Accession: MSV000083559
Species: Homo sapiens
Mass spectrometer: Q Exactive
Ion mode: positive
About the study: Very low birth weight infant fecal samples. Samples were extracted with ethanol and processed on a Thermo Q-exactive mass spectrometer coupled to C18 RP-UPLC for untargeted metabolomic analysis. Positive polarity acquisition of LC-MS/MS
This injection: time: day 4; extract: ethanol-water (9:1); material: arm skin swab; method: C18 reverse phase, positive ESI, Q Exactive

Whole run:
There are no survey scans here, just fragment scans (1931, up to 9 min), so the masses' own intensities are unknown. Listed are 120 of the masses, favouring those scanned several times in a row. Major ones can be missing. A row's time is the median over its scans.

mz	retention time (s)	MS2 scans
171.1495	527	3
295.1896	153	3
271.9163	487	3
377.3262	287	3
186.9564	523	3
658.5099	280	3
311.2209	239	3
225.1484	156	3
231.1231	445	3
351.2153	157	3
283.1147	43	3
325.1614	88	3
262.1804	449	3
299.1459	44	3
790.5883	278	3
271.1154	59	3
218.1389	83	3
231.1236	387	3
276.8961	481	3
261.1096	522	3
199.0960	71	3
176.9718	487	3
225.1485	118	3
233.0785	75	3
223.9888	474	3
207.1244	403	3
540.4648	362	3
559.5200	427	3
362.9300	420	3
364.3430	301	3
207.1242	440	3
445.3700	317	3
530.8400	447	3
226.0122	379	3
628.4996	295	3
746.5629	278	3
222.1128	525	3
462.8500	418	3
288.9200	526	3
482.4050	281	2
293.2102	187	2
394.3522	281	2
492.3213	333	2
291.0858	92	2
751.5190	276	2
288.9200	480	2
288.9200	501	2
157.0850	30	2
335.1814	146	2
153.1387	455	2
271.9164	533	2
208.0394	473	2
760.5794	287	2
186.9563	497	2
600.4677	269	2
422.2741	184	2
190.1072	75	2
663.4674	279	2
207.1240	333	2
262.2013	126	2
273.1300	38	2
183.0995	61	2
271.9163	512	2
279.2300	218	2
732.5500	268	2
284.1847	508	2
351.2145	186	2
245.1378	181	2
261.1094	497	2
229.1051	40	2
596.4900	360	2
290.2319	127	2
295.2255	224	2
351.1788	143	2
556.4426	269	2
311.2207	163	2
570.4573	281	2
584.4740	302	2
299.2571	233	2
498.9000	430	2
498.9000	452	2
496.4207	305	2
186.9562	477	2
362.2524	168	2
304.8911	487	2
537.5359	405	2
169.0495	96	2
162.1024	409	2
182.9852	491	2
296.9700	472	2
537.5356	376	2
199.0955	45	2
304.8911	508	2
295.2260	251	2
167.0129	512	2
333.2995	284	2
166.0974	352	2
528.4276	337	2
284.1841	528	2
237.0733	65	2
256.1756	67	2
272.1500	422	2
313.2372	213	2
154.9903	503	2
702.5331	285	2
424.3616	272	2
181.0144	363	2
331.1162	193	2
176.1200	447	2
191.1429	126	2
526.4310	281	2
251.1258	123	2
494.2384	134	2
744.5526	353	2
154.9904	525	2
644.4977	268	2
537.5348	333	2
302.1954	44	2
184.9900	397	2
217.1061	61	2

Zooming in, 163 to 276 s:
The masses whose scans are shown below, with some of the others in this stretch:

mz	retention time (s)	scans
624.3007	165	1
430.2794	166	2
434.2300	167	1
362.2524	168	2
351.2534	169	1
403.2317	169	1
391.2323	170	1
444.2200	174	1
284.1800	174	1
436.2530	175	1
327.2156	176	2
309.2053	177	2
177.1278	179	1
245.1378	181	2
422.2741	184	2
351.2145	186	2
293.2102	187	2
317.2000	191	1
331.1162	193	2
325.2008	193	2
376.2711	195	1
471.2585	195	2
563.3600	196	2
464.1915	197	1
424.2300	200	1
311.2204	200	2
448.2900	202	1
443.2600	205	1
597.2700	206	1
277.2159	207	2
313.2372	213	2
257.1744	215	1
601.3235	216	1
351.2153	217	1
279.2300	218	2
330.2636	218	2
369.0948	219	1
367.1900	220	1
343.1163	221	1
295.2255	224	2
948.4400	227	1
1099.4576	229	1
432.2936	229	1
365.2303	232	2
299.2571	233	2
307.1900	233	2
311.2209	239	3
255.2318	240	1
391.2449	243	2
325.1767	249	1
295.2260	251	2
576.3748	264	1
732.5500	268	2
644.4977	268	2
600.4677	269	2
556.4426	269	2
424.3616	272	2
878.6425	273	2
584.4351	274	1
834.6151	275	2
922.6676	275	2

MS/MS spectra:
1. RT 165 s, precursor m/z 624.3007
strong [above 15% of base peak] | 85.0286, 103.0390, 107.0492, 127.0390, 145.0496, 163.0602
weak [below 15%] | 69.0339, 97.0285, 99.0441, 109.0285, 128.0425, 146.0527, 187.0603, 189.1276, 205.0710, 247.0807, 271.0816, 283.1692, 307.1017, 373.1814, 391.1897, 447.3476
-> Ion C31H46NO12+, likely [M+NH4]+ of C31H42O12; structure open. (p = 0.97). Likely class: Saccharolipids.
Peak formulas, by exact mass:
- 69.0339 C4H5O+
- 85.0286 C4H5O2+
- 97.0285 C5H5O2+
- 99.0441 C5H7O2+
- 103.0390 C4H7O3+
- 107.0492 C7H7O+
- 109.0285 C6H5O2+
- 127.0390 C6H7O3+
- 145.0496 C6H9O4+
- 163.0602 C6H11O5+
- 187.0603 C8H11O5+
- 189.1276 C13H17O+
- 205.0710 C8H13O6+
- 247.0807 C10H15O7+
- 271.0816 C12H15O7+
- 283.1692 C19H23O2+
- 307.1017 C12H19O9+
Possible structures for C31H42O12 [M+NH4]+ (probability):
- CC(O)(CC(=O)O)CC(=O)OCC1OC(OC(CCCCc2ccc(O)cc2)CCc2ccc(O)cc2)C(O)C(O)C1O (in silico) 0.15
- none of these 0.85

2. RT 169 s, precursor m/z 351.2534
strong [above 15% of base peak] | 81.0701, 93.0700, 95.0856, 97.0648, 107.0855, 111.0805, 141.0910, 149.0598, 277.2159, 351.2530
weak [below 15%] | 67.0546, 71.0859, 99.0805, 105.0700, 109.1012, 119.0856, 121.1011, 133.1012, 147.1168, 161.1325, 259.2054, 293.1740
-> Ion C21H35O4+, likely [M+H]+ of C21H34O4; structure open. (p = 0.81).
Peak formulas, by exact mass:
- 67.0546 C5H7+
- 71.0859 C5H11+
- 81.0701 C6H9+
- 93.0700 C7H9+
- 95.0856 C7H11+
- 97.0648 C6H9O+
- 99.0805 C6H11O+
- 105.0700 C8H9+
- 107.0855 C8H11+
- 109.1012 C8H13+
- 111.0805 C7H11O+
- 119.0856 C9H11+
- 121.1011 C9H13+
- 133.1012 C10H13+
- 141.0910 C8H13O2+
- 147.1168 C11H15+
- 149.0598 C9H9O2+
- 161.1325 C12H17+
- 259.2054 C18H27O+ (loss of C3H8O3)
- 277.2159 C18H29O2+ (loss of C3H6O2)
- 293.1740 C17H25O4+ (loss of C4H10)
- 351.2530 C21H35O4+ (precursor)

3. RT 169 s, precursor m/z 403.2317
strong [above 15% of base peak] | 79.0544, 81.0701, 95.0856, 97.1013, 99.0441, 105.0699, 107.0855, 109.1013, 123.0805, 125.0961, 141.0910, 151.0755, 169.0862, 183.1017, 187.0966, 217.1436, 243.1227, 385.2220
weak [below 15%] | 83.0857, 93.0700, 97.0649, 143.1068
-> Precursor loses H2O to 385.2220. Formula candidates: C20H35O8+, score 0.90. Top candidate: [M+H]+ of C20H34O8. Under C20H35O8+: assigned product ions: 385.2220 C20H33O7+, 243.1227 C12H19O5+, 217.1436 C11H21O4+, 187.0966 C9H15O4+, 183.1017 C10H15O3+, 169.0862 C9H13O3+, 151.0755 C9H11O2+, 143.1068 C8H15O2+, 141.0910 C8H13O2+, 125.0961 C8H13O+, 123.0805 C8H11O+, 109.1013 C8H13+, 107.0855 C8H11+, 105.0699 C8H9+, 99.0441 C5H7O2+, 97.1013 C7H13+, 97.0649 C6H9O+, 95.0856 C7H11+, 93.0700 C7H9+, 83.0857 C6H11+, 81.0701 C6H9+, 79.0544 C6H7+. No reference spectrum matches. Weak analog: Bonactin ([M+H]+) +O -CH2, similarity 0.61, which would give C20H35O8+.

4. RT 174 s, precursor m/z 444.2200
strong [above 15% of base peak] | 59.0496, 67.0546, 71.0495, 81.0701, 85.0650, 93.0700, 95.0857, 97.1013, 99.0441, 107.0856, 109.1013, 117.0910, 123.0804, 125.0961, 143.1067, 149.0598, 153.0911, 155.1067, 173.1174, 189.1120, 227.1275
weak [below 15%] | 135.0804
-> Tentative composition C19H35NNaO9+. Another ion of the same compound would help confirm this. (p = 0.72).
Peak formulas, by exact mass:
- 59.0496 C3H7O+
- 67.0546 C5H7+
- 71.0495 C4H7O+
- 81.0701 C6H9+
- 85.0650 C5H9O+
- 93.0700 C7H9+
- 95.0857 C7H11+
- 97.1013 C7H13+
- 99.0441 C5H7O2+
- 107.0856 C8H11+
- 109.1013 C8H13+
- 117.0910 C6H13O2+
- 123.0804 C8H11O+
- 125.0961 C8H13O+
- 135.0804 C9H11O+
- 143.1067 C8H15O2+
- 149.0598 C9H9O2+
- 153.0911 C9H13O2+
- 155.1067 C9H15O2+
- 173.1174 C9H17O3+
- 189.1120 C9H17O4+
- 227.1275 C12H19O4+

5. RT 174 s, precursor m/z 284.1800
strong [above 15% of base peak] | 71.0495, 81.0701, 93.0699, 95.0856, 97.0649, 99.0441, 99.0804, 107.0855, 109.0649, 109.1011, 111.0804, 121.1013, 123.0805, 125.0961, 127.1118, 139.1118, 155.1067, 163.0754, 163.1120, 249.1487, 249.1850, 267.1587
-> By mass alone: 121.1013 C9H13+, 109.1011 C8H13+, 107.0855 C8H11+, 95.0856 C7H11+, 93.0699 C7H9+, 81.0701 C6H9+, 71.0495 C4H7O+. No confident formula. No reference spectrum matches.

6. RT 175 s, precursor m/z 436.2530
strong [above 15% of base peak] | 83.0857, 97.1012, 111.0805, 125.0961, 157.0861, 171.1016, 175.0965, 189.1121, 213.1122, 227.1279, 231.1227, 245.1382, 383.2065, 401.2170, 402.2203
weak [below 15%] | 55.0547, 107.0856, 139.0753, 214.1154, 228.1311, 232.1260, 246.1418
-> Tentative composition C20H38NO9+.
Peak formulas, by exact mass:
- 55.0547 C4H7+
- 83.0857 C6H11+
- 97.1012 C7H13+
- 107.0856 C8H11+
- 111.0805 C7H11O+
- 125.0961 C8H13O+
- 139.0753 C8H11O2+
- 157.0861 C8H13O3+
- 171.1016 C9H15O3+
- 175.0965 C8H15O4+
- 189.1121 C9H17O4+
- 213.1122 C11H17O4+
- 227.1279 C12H19O4+
- 231.1227 C11H19O5+
- 245.1382 C12H21O5+
- 383.2065 C20H31O7+ (loss of 2 H2O + NH3)
- 401.2170 C20H33O8+ (loss of H2O + NH3)

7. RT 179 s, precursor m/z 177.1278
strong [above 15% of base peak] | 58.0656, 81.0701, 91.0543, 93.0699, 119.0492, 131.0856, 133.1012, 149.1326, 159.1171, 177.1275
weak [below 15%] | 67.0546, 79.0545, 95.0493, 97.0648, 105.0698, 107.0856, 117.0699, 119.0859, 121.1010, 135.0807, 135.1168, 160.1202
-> Composition C12H17O+; not identified further. (p = 1.00).
Peak formulas, by exact mass:
- 67.0546 C5H7+
- 79.0545 C6H7+ (loss of C6H10O)
- 81.0701 C6H9+ (loss of C6H8O)
- 91.0543 C7H7+ (loss of C5H10O)
- 93.0699 C7H9+ (loss of C5H8O)
- 95.0493 C6H7O+ (loss of C6H10)
- 97.0648 C6H9O+ (loss of C6H8)
- 105.0698 C8H9+ (loss of C4H8O)
- 107.0856 C8H11+ (loss of C4H6O)
- 117.0699 C9H9+ (loss of C3H8O)
- 119.0492 C8H7O+ (loss of C4H10)
- 119.0859 C9H11+ (loss of C3H6O)
- 121.1010 C9H13+ (loss of C3H4O)
- 131.0856 C10H11+ (loss of C2H6O)
- 133.1012 C10H13+ (loss of C2H4O)
- 135.0807 C9H11O+ (loss of C3H6)
- 135.1168 C10H15+ (loss of C2H2O)
- 149.1326 C11H17+ (loss of CO)
- 159.1171 C12H15+ (loss of H2O)
- 177.1275 C12H17O+ (precursor)

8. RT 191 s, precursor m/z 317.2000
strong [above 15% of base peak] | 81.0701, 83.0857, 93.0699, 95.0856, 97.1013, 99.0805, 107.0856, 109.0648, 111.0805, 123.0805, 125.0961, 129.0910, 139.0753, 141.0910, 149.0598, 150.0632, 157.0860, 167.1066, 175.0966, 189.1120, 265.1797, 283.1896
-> By mass alone: 107.0856 C8H11+, 97.1013 C7H13+, 95.0856 C7H11+, 93.0699 C7H9+, 83.0857 C6H11+, 81.0701 C6H9+. No confident formula. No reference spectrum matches.

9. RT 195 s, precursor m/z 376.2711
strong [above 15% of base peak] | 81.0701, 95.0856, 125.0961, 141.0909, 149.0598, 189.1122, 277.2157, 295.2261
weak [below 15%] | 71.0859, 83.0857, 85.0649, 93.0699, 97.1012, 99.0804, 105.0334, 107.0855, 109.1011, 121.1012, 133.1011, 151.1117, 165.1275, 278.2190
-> Ion C19H38NO6+, likely [M+NH4]+ of C19H34O6; structure open. (p = 0.73).
Peak formulas, by exact mass:
- 71.0859 C5H11+
- 81.0701 C6H9+
- 83.0857 C6H11+
- 85.0649 C5H9O+
- 93.0699 C7H9+
- 95.0856 C7H11+
- 97.1012 C7H13+
- 99.0804 C6H11O+
- 105.0334 C7H5O+
- 107.0855 C8H11+
- 109.1011 C8H13+
- 121.1012 C9H13+
- 125.0961 C8H13O+
- 133.1011 C10H13+
- 141.0909 C8H13O2+
- 149.0598 C9H9O2+
- 151.1117 C10H15O+
- 165.1275 C11H17O+
- 189.1122 C9H17O4+
- 277.2157 C18H29O2+
- 295.2261 C18H31O3+

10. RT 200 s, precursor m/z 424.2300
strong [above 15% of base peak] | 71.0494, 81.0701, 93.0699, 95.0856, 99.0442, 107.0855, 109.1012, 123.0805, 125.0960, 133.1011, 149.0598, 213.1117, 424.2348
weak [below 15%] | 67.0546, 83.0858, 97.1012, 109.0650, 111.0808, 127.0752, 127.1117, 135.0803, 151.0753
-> By mass alone: 133.1011 C10H13+, 111.0808 C7H11O+, 109.1012 C8H13+, 107.0855 C8H11+, 97.1012 C7H13+, 95.0856 C7H11+, 93.0699 C7H9+, 83.0858 C6H11+, 81.0701 C6H9+, 71.0494 C4H7O+, 67.0546 C5H7+. No confident formula. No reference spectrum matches.

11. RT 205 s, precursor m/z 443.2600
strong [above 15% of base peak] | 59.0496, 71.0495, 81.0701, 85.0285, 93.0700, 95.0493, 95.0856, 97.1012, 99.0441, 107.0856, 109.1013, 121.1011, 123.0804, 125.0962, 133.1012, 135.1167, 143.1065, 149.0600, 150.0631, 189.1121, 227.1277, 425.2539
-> Composition C23H39O8+; not identified further. (p = 0.95).
Peak formulas, by exact mass:
- 59.0496 C3H7O+
- 71.0495 C4H7O+
- 81.0701 C6H9+
- 85.0285 C4H5O2+
- 93.0700 C7H9+
- 95.0493 C6H7O+
- 95.0856 C7H11+
- 97.1012 C7H13+
- 99.0441 C5H7O2+
- 107.0856 C8H11+
- 109.1013 C8H13+
- 121.1011 C9H13+
- 123.0804 C8H11O+
- 125.0962 C8H13O+
- 133.1012 C10H13+
- 135.1167 C10H15+
- 143.1065 C8H15O2+
- 149.0600 C9H9O2+
- 189.1121 C9H17O4+
- 227.1277 C12H19O4+
- 425.2539 C23H37O7+ (loss of H2O)

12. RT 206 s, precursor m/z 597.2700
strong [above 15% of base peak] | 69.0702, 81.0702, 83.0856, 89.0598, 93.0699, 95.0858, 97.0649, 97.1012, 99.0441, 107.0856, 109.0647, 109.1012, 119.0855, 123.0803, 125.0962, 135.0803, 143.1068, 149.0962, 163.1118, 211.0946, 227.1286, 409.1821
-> By mass alone: 119.0855 C9H11+, 109.1012 C8H13+, 107.0856 C8H11+, 97.1012 C7H13+, 95.0858 C7H11+, 93.0699 C7H9+, 89.0598 C4H9O2+, 83.0856 C6H11+, 81.0702 C6H9+, 69.0702 C5H9+. No confident formula. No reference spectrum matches.

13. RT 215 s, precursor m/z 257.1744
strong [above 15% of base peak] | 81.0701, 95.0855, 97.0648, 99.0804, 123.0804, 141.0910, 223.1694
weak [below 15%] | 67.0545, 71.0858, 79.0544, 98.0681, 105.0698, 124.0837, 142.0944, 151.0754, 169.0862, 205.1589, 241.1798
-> Ion C14H25O4+, likely [M+H]+ of C14H24O4; structure open. (p = 0.81).
Peak formulas, by exact mass:
- 71.0858 C5H11+
- 79.0544 C6H7+
- 81.0701 C6H9+
- 95.0855 C7H11+
- 97.0648 C6H9O+
- 99.0804 C6H11O+
- 123.0804 C8H11O+
- 141.0910 C8H13O2+

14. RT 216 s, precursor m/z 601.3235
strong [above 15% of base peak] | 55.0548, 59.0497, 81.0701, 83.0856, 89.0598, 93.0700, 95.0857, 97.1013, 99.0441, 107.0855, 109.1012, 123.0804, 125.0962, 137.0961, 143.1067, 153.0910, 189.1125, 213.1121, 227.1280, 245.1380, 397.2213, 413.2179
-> Ion C30H49O12+, likely [M+H]+ of C30H48O12; structure open. This scan alone may not settle the call. (p = 0.82).
Peak formulas, by exact mass:
- 55.0548 C4H7+
- 59.0497 C3H7O+
- 81.0701 C6H9+
- 83.0856 C6H11+
- 89.0598 C4H9O2+
- 93.0700 C7H9+
- 95.0857 C7H11+
- 97.1013 C7H13+
- 99.0441 C5H7O2+
- 107.0855 C8H11+
- 109.1012 C8H13+
- 123.0804 C8H11O+
- 125.0962 C8H13O+
- 137.0961 C9H13O+
- 143.1067 C8H15O2+
- 153.0910 C9H13O2+
- 189.1125 C9H17O4+
- 213.1121 C11H17O4+
- 227.1280 C12H19O4+
- 245.1380 C12H21O5+
- 397.2213 C21H33O7+
- 413.2179 C21H33O8+

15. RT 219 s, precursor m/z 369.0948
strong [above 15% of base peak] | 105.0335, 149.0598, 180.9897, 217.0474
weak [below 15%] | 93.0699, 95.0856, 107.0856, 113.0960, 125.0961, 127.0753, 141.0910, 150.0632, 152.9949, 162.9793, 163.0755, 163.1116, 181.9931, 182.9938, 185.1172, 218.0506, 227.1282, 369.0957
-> Ion C18H18NaO7+, likely [M+Na]+ of C18H18O7; structure open. Another ion of the same compound would help confirm this. (p = 0.93).
Peak formulas, by exact mass:
- 93.0699 C7H9+
- 95.0856 C7H11+
- 105.0335 C7H5O+
- 107.0856 C8H11+
- 113.0960 C7H13O+
- 125.0961 C8H13O+
- 127.0753 C7H11O2+
- 141.0910 C8H13O2+
- 149.0598 C9H9O2+
- 163.0755 C10H11O2+
- 163.1116 C11H15O+
- 217.0474 C10H10NaO4+
- 369.0957 C18H18NaO7+ (precursor)

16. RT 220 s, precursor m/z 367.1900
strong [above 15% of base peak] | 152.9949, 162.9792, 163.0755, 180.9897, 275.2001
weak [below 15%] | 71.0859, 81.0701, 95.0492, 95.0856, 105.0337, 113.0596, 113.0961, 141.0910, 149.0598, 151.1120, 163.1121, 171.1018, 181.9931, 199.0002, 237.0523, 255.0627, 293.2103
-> Ion C16H32O7P+, likely [M+H]+ of C16H31O7P; structure open. (p = 0.93).
Peak formulas, by exact mass:
- 71.0859 C5H11+
- 81.0701 C6H9+
- 95.0492 C6H7O+
- 95.0856 C7H11+
- 105.0337 C7H5O+
- 113.0596 C6H9O2+
- 113.0961 C7H13O+
- 141.0910 C8H13O2+
- 149.0598 C9H9O2+
- 151.1120 C10H15O+
- 152.9949 C3H6O5P+
- 162.9792 C4H4O5P+
- 163.0755 C10H11O2+
- 163.1121 C11H15O+
- 171.1018 C9H15O3+
- 180.9897 C4H6O6P+
- 199.0002 C4H8O7P+
- 237.0523 C8H14O6P+
- 255.0627 C8H16O7P+

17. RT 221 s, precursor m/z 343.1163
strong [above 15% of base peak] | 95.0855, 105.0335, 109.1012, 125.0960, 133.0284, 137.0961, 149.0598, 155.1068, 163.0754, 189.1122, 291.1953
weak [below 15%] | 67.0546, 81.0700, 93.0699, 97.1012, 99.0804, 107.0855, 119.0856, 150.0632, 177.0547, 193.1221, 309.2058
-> Ion C19H19O6+, likely [M+H]+ of C19H18O6; structure open. (p = 0.89).
Peak formulas, by exact mass:
- 67.0546 C5H7+
- 81.0700 C6H9+
- 93.0699 C7H9+
- 95.0855 C7H11+
- 97.1012 C7H13+
- 99.0804 C6H11O+
- 105.0335 C7H5O+
- 107.0855 C8H11+
- 109.1012 C8H13+
- 119.0856 C9H11+
- 125.0960 C8H13O+
- 133.0284 C8H5O2+
- 137.0961 C9H13O+
- 149.0598 C9H9O2+
- 163.0754 C10H11O2+
- 177.0547 C10H9O3+
Possible structures for C19H18O6 [M+H]+ (probability):
- 2-[2-(2-oxo-2-phenylacetyl)oxyethoxy]ethyl benzoate, O=C(OCCOCCOC(=O)c1ccccc1)C(=O)c1ccccc1 0.25
- [3-(2-benzoyloxyethoxy)-3-oxopropyl] benzoate, O=C(CCOC(=O)c1ccccc1)OCCOC(=O)c1ccccc1 0.04
- none of these 0.71

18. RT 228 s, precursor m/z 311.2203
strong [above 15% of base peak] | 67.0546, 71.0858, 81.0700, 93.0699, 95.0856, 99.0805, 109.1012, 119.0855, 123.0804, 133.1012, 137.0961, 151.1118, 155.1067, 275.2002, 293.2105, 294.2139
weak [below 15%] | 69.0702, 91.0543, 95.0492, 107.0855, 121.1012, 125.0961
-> Level 3: related to the [M+H-H2O]+ ion of 8-hydroxy-8-(3-octyloxiran-2-yl)octanoic acid, CCCCCCCCC1OC1C(O)CCCCCCC(=O)O, with +O -H2 (+13.9793 Da). That gives C18H31O4+. The formula is firmer than the structure.
Peak formulas, by exact mass:
- 67.0546 C5H7+
- 69.0702 C5H9+
- 71.0858 C5H11+
- 81.0700 C6H9+
- 93.0699 C7H9+
- 95.0492 C6H7O+
- 95.0856 C7H11+
- 99.0805 C6H11O+
- 107.0855 C8H11+
- 109.1012 C8H13+
- 119.0855 C9H11+
- 121.1012 C9H13+
- 123.0804 C8H11O+
- 125.0961 C8H13O+
- 137.0961 C9H13O+
- 151.1118 C10H15O+
- 155.1067 C9H15O2+
- 275.2002 C18H27O2+ (loss of 2 H2O)
- 293.2105 C18H29O3+ (loss of H2O)

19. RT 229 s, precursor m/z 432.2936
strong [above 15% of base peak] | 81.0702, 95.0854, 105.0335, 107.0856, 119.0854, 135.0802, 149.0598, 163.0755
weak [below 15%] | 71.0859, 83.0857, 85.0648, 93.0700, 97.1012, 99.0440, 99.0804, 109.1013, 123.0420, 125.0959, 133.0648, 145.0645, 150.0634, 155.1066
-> Ion C22H42NO7+, likely [M+NH4]+ of C22H38O7; structure open. (p = 0.83).
Peak formulas, by exact mass:
- 71.0859 C5H11+
- 81.0702 C6H9+
- 83.0857 C6H11+
- 85.0648 C5H9O+
- 93.0700 C7H9+
- 95.0854 C7H11+
- 97.1012 C7H13+
- 99.0440 C5H7O2+
- 99.0804 C6H11O+
- 105.0335 C7H5O+
- 107.0856 C8H11+
- 109.1013 C8H13+
- 119.0854 C9H11+
- 125.0959 C8H13O+
- 133.0648 C9H9O+
- 135.0802 C9H11O+
- 145.0645 C10H9O+
- 149.0598 C9H9O2+
- 155.1066 C9H15O2+
- 163.0755 C10H11O2+

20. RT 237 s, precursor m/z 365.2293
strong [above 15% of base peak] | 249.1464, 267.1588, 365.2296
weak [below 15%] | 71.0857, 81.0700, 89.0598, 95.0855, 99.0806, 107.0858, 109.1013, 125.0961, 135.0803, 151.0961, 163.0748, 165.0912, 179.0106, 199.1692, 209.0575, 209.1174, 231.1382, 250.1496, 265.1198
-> Composition C19H34NaO5+; not identified further. Another ion of the same compound would help confirm this. (p = 0.93).
Peak formulas, by exact mass:
- 71.0857 C5H11+
- 81.0700 C6H9+
- 95.0855 C7H11+
- 99.0806 C6H11O+
- 107.0858 C8H11+
- 109.1013 C8H13+
- 125.0961 C8H13O+
- 135.0803 C9H11O+
- 151.0961 C6H15O4+
- 163.0748 C10H11O2+
- 165.0912 C10H13O2+
- 199.1692 C12H23O2+
- 209.1174 C12H17O3+
- 249.1464 C13H22NaO3+
- 267.1588 C15H23O4+
- 365.2296 C19H34NaO5+ (precursor)

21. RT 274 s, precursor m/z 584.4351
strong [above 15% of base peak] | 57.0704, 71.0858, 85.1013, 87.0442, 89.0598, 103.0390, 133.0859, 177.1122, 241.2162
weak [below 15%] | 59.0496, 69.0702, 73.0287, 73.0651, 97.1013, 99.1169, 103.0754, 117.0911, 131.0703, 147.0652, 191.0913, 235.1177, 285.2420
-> Level 3: related to the [M+NH4]+ ion of Polidocanol, CCCCCCCCCCCCOCCOCCOCCOCCOCCOCCOCCOCCOCCO, with -CH4 (-16.0313 Da). Likely C29H58O10, observed as [M+NH4]+. Treat the relationship as a lead only.
Peak formulas, by exact mass:
- 57.0704 C4H9+
- 69.0702 C5H9+
- 71.0858 C5H11+
- 73.0287 C3H5O2+
- 73.0651 C4H9O+
- 85.1013 C6H13+
- 87.0442 C4H7O2+
- 89.0598 C4H9O2+
- 97.1013 C7H13+
- 99.1169 C7H15+
- 117.0911 C6H13O2+
- 131.0703 C6H11O3+
- 133.0859 C6H13O3+
- 177.1122 C8H17O4+
- 241.2162 C15H29O2+
- 285.2420 C17H33O3+

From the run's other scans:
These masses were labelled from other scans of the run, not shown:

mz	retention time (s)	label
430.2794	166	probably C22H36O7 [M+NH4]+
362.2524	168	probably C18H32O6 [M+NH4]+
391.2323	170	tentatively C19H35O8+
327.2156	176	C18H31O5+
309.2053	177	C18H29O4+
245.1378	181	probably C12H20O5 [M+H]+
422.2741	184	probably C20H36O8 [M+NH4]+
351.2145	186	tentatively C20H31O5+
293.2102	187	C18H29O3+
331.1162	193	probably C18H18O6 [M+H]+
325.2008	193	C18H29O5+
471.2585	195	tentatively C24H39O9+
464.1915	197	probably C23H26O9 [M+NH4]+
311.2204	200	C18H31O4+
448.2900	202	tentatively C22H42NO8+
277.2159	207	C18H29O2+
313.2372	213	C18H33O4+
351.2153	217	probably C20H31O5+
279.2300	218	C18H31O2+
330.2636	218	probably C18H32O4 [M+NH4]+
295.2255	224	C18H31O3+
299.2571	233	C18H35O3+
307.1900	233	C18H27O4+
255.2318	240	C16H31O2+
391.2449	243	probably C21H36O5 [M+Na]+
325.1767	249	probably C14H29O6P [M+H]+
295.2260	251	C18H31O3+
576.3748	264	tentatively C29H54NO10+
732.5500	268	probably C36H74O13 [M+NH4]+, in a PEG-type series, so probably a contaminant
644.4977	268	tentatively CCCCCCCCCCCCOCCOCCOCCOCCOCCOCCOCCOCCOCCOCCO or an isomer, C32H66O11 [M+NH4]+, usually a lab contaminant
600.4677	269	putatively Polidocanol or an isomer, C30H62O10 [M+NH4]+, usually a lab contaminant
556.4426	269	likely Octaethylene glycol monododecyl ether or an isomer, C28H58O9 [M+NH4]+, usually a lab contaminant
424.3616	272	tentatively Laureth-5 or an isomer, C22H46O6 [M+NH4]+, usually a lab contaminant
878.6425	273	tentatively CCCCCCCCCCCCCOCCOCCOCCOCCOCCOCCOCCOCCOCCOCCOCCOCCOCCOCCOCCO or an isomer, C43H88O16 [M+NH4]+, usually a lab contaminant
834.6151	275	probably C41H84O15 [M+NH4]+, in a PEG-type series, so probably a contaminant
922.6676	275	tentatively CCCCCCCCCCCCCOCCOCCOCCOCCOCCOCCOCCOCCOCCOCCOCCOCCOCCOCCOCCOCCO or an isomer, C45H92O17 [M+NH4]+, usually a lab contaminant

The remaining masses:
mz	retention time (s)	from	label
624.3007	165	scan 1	probably C31H42O12 [M+NH4]+
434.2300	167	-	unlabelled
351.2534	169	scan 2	probably C21H34O4 [M+H]+
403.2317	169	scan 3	unlabelled
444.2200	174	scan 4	tentatively C19H35NNaO9+
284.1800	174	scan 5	unlabelled
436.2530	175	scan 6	tentatively C20H38NO9+
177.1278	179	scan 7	C12H17O+
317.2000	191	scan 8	unlabelled
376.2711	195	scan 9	probably C19H34O6 [M+NH4]+
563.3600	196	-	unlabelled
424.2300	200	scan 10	unlabelled
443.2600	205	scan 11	C23H39O8+
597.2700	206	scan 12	unlabelled
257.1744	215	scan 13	probably C14H24O4 [M+H]+
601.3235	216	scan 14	probably C30H48O12 [M+H]+
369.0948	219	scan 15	probably C18H18O7 [M+Na]+
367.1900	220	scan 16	probably C16H31O7P [M+H]+
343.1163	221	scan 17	probably C19H18O6 [M+H]+
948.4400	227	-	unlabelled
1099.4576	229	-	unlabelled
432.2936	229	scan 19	probably C22H38O7 [M+NH4]+
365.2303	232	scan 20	probably C19H34NaO5+
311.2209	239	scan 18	C18H31O4+
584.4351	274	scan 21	probably C29H58O10 [M+NH4]+